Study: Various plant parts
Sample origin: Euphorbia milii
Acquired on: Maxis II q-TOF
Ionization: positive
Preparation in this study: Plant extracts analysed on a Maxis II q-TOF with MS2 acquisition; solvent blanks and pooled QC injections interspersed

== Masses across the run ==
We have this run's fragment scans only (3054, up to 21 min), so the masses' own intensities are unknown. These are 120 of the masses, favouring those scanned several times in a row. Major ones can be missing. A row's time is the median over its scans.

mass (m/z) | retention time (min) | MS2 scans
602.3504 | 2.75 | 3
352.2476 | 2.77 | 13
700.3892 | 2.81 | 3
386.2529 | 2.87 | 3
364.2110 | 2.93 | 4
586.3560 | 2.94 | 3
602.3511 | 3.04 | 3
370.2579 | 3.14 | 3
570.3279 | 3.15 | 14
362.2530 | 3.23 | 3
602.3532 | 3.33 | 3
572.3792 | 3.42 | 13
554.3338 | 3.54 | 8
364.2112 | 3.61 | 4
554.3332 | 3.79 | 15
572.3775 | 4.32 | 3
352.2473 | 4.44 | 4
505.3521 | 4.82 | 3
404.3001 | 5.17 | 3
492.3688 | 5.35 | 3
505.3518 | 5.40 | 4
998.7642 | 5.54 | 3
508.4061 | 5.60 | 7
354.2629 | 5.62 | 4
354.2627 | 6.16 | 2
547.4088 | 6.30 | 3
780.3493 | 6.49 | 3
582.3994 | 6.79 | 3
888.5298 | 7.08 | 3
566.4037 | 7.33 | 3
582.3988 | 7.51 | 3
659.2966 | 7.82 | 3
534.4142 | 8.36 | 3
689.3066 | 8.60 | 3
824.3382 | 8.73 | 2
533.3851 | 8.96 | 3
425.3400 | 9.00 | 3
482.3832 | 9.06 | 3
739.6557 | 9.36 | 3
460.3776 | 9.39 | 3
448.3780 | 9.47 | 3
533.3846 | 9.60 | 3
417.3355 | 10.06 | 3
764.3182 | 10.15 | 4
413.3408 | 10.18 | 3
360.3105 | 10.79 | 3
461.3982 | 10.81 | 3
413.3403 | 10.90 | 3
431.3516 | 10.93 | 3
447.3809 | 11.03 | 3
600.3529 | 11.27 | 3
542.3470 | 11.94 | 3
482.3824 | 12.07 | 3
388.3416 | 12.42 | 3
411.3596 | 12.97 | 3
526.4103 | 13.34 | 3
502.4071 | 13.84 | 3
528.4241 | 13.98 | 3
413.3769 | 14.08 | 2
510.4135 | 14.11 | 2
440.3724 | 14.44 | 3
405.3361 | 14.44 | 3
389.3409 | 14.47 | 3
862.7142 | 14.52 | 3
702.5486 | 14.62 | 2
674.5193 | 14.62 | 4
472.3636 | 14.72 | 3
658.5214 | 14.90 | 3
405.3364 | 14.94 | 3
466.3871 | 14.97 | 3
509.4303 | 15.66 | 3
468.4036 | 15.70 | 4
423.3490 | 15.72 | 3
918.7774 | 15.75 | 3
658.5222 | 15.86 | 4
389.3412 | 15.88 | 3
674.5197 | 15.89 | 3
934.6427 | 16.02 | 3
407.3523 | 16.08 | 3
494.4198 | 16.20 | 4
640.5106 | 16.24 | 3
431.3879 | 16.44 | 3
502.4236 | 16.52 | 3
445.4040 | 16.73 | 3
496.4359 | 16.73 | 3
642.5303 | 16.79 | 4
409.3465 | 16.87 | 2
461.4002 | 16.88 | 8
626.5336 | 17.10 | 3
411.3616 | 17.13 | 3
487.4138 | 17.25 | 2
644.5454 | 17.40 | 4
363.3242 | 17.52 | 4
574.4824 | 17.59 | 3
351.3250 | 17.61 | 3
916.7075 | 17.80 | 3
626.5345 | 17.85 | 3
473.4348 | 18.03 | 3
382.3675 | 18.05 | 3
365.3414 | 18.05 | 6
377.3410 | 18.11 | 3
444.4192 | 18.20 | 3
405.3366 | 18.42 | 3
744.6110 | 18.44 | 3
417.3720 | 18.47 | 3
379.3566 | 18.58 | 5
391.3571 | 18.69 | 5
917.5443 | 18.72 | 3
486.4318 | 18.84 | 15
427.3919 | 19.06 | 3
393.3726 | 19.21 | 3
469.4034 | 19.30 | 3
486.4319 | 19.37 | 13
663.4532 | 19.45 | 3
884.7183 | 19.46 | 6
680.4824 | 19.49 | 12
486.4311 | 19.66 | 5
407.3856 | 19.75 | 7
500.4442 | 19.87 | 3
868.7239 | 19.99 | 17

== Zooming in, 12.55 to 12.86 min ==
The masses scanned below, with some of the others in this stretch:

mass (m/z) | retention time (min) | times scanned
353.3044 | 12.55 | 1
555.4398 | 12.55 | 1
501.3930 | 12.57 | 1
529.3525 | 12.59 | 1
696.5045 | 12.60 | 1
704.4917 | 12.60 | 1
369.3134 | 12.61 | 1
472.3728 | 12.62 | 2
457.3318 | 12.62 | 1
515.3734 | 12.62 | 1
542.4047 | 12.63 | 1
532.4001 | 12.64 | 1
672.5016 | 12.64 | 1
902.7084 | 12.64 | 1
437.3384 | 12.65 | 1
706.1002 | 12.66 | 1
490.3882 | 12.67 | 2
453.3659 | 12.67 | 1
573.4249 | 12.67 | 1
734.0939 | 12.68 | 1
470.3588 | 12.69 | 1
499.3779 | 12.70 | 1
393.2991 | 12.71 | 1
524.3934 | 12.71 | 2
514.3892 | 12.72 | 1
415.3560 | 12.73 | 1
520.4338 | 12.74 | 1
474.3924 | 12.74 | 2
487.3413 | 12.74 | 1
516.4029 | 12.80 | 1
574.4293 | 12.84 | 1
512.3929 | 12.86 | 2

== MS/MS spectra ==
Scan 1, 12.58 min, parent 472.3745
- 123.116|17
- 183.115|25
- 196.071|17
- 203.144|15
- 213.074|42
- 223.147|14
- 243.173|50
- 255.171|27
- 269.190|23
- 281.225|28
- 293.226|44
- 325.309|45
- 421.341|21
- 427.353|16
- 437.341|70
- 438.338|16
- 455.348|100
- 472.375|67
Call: Neutral losses: NH3 to 455.348, CH3NO to 427.353. Likely formula C30H46O3 ([M+NH4]+, ion C30H50NO3+). A better scan would help confirm this. Estimated probability 0.79.

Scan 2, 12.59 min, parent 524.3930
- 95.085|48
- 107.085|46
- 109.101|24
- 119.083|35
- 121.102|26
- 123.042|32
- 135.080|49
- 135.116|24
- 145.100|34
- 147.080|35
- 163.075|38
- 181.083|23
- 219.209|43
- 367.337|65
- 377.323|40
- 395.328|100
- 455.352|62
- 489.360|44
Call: Ranked ion formulas (unconfirmed): C30H54NO6+ 0.56.

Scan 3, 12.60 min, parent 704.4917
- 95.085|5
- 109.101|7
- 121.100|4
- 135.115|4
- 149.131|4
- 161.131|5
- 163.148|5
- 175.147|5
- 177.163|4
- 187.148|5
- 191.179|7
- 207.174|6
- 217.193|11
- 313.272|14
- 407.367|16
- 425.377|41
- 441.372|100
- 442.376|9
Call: Likely formula C37H66O11 ([M+NH4]+, ion C37H70NO11+). Some main peaks are unassigned, so the spectrum may be mixed.

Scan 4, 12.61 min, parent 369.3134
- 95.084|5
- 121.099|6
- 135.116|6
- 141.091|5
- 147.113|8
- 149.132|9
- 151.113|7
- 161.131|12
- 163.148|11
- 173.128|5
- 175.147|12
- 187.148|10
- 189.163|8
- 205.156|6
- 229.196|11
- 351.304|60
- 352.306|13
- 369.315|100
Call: The ion is C26H41O+. Estimated probability 1.00.

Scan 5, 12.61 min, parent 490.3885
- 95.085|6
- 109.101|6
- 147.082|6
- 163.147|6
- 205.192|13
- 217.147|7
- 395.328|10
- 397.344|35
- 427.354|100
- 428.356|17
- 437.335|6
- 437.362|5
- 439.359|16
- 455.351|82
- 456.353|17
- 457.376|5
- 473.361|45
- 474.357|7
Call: The ion is C30H52NO4+. Estimated probability 1.00.

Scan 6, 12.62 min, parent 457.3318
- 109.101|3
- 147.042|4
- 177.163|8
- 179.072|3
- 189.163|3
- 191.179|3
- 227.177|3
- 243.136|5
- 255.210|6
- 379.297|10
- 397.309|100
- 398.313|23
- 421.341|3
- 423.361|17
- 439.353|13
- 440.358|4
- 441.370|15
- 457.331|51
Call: Neutral losses: C2H4O2 to 397.309. Ranked ion formulas (unconfirmed): C29H45O4+ 0.50.

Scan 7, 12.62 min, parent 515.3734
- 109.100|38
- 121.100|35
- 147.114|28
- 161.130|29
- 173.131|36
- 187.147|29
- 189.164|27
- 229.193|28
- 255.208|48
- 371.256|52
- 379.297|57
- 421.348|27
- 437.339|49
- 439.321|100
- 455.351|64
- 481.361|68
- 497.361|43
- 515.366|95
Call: Neutral losses: H2O to 497.361, C2H4O2 to 455.351. Tentative composition C32H51O5+. A better scan would help confirm this. Estimated probability 0.68.

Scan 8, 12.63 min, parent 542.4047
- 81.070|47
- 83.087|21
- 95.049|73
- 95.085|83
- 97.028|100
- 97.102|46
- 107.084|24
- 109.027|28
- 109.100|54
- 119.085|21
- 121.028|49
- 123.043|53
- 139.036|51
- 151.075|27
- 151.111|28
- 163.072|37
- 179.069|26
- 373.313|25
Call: By mass alone: 97.102 C7H13+, 83.087 C6H11+, 81.070 C6H9+.

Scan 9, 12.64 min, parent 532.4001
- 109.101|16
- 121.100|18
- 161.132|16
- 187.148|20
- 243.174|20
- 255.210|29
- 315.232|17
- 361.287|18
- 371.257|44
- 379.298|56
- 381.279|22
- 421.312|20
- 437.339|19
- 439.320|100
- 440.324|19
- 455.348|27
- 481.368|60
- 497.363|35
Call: Neutral losses: H2O + NH3 to 497.363. Likely formula C32H50O5 ([M+NH4]+, ion C32H54NO5+). Estimated probability 0.90.

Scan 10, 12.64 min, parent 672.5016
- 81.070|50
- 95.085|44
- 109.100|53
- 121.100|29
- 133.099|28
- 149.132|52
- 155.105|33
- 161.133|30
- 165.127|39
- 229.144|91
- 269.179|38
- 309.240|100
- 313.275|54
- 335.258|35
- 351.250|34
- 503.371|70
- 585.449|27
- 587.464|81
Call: By mass alone: 81.070 C6H9+.

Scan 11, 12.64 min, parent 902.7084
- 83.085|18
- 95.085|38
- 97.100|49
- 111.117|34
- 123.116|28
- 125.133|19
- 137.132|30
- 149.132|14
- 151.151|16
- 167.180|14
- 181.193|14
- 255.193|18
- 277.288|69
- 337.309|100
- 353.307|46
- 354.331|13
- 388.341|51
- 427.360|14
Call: By mass alone: 167.180 C12H23+, 125.133 C9H17+, 111.117 C8H15+, 97.100 C7H13+, 83.085 C6H11+.

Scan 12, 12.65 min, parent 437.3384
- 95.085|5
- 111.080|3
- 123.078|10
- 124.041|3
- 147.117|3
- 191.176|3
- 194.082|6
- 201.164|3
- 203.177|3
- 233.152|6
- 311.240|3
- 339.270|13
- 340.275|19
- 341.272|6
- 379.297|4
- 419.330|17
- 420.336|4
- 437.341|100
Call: Neutral losses: H2O to 419.330. Tentative composition C30H45O2+. A better scan would help confirm this. Estimated probability 0.81.

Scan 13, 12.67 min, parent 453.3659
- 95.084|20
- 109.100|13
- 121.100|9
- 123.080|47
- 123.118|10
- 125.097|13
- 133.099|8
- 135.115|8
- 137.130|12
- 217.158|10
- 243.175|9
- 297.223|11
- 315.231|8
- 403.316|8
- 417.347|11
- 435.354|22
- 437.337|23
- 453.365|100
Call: Neutral losses: H2O to 435.354, 2 H2O to 417.347. By mass alone: 123.118 C9H15+. Ranked ion formulas (unconfirmed): C26H49N2O4+ 0.56. If right, neutral C26H48N2O4, [M+H]+.

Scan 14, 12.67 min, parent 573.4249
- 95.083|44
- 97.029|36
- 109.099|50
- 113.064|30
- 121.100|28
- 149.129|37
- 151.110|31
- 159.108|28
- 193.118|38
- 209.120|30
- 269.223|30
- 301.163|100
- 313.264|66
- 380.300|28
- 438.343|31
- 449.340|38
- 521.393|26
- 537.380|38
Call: Tentative composition C34H57N2O5+. This ion alone may not settle the call. Estimated probability 0.86.

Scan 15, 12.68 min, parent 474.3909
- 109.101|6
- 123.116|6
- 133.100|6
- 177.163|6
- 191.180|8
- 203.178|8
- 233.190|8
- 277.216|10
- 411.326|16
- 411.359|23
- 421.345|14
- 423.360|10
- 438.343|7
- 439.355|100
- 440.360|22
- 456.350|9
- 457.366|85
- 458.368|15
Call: Likely formula C30H48O3 ([M+NH4]+, ion C30H52NO3+). Estimated probability 0.96.

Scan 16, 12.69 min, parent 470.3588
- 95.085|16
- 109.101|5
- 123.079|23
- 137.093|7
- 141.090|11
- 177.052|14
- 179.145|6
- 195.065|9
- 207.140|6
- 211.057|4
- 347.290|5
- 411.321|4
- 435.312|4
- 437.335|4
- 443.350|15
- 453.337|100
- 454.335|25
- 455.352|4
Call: Neutral losses: HCN to 443.350. The ion is C30H48NO3+. A better scan would help confirm this. Estimated probability 0.92.

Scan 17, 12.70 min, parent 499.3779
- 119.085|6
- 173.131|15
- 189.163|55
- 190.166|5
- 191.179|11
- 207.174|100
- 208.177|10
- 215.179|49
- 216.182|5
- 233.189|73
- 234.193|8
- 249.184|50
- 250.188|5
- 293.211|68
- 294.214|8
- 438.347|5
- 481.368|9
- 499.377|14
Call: Tentative composition C32H51O4+. Estimated probability 0.81.

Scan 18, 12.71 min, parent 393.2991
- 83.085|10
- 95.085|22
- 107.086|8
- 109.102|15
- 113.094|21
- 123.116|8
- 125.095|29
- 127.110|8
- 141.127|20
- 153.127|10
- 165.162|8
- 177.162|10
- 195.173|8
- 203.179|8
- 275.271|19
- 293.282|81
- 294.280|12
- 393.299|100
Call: By mass alone: 109.102 C8H13+, 107.086 C8H11+, 83.085 C6H11+. Ranked ion formulas (unconfirmed): C24H41O4+ 0.79.

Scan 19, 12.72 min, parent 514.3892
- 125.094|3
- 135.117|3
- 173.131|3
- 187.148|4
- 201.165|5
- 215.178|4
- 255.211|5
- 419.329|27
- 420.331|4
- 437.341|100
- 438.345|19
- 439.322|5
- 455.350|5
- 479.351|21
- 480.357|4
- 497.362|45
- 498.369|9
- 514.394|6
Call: Neutral losses: NH3 to 497.362, H2O + NH3 to 479.351. Tentative composition C32H52NO4+. Estimated probability 0.75.

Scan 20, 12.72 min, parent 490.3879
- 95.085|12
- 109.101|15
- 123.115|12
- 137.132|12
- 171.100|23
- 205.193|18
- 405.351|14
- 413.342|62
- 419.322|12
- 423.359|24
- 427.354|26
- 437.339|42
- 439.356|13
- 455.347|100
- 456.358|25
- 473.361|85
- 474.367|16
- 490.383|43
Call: Neutral losses: NH3 to 473.361, H2O + NH3 to 455.347. Tentative composition C30H52NO4+. Estimated probability 0.83.

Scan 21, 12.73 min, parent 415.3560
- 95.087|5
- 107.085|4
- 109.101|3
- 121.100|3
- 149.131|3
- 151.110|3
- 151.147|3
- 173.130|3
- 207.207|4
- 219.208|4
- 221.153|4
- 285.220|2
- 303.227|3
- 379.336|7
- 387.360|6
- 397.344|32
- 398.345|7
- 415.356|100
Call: Neutral losses: H2O to 397.344, CO to 387.360, 2 H2O to 379.336. Tentative composition C28H47O2+. Estimated probability 0.81.
Ranked candidates for C28H46O2 [M+H]+: CC(C)=C(C)CCC(C)C1C(O)CC2C3CC=C4CC(O)CCC4(C)C3CCC21C 0.13; zymosterol intermediate 1a, CC(C)=CCCC(C)C1CCC2C3=C(CCC21C)C1(C)CCC(O)C(CO)C1CC3 0.08; 5alpha-ergosta-7,22-diene-3beta,5-diol, CC(C)C(C)C=CC(C)C1CCC2C3=CCC4(O)CC(O)CCC4(C)C3CCC21C 0.06; something else 0.73

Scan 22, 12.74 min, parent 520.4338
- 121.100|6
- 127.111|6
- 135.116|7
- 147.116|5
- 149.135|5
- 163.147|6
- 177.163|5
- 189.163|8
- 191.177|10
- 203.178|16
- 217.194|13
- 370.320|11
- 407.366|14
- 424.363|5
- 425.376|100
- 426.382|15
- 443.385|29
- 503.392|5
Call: Likely formula C32H54O4 ([M+NH4]+, ion C32H58NO4+). Estimated probability 0.97. Class: Prenol lipids.

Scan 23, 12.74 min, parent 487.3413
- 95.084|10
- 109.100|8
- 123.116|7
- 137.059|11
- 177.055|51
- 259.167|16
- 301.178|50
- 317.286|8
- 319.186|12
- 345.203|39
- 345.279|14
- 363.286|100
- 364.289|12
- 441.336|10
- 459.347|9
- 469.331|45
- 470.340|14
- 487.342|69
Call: The ion is C30H47O5+. Estimated probability 0.93.

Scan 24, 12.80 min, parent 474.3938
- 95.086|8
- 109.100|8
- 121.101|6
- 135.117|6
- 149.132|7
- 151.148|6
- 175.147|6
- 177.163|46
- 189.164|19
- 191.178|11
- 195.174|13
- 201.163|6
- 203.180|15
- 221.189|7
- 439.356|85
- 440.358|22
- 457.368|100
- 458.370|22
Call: Likely formula C30H48O3 ([M+NH4]+, ion C30H52NO3+). Estimated probability 0.98.

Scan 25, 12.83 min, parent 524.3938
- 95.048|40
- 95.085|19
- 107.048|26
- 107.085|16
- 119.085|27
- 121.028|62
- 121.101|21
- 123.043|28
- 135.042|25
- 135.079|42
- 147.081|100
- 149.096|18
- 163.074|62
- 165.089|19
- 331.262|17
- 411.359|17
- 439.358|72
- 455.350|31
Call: Unknown.

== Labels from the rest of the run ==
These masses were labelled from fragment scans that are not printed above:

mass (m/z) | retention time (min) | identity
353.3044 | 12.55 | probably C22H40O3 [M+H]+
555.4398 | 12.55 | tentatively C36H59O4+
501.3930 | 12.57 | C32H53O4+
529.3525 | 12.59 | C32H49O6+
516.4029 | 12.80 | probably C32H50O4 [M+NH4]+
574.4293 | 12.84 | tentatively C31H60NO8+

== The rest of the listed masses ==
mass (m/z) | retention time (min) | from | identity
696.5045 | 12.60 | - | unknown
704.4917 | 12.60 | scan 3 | probably C37H66O11 [M+NH4]+ (the spectrum may be mixed)
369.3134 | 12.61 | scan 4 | C26H41O+
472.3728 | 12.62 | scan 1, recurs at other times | probably C30H46O3 [M+NH4]+ (perhaps background, or a peak's tail)
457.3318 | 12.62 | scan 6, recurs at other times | unknown (perhaps background, or a peak's tail)
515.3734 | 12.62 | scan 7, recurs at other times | tentatively C32H51O5+ (perhaps background, or a peak's tail)
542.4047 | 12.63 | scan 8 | unknown
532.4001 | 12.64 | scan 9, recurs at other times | probably C32H50O5 [M+NH4]+ (perhaps background, or a peak's tail)
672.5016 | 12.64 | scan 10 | unknown
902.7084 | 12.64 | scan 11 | unknown
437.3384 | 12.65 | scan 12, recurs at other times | tentatively C30H45O2+ (perhaps background, or a peak's tail)
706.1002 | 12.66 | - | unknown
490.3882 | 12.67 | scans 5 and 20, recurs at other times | C30H52NO4+ (perhaps background, or a peak's tail)
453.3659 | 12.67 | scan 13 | unknown
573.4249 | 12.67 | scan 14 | tentatively C34H57N2O5+
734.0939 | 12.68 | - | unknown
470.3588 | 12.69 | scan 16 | probably C30H48NO3+
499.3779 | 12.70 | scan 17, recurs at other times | tentatively C32H51O4+ (perhaps background, or a peak's tail)
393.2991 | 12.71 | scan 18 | unknown
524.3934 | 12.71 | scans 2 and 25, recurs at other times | unknown (perhaps background, or a peak's tail)
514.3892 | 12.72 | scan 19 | tentatively C32H52NO4+
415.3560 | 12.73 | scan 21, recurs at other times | tentatively C28H47O2+ (perhaps background, or a peak's tail)
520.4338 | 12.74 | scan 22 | probably C32H54O4 [M+NH4]+
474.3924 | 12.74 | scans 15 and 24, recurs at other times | probably C30H48O3 [M+NH4]+ (perhaps background, or a peak's tail)
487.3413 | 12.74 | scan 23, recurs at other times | C30H47O5+ (perhaps background, or a peak's tail)
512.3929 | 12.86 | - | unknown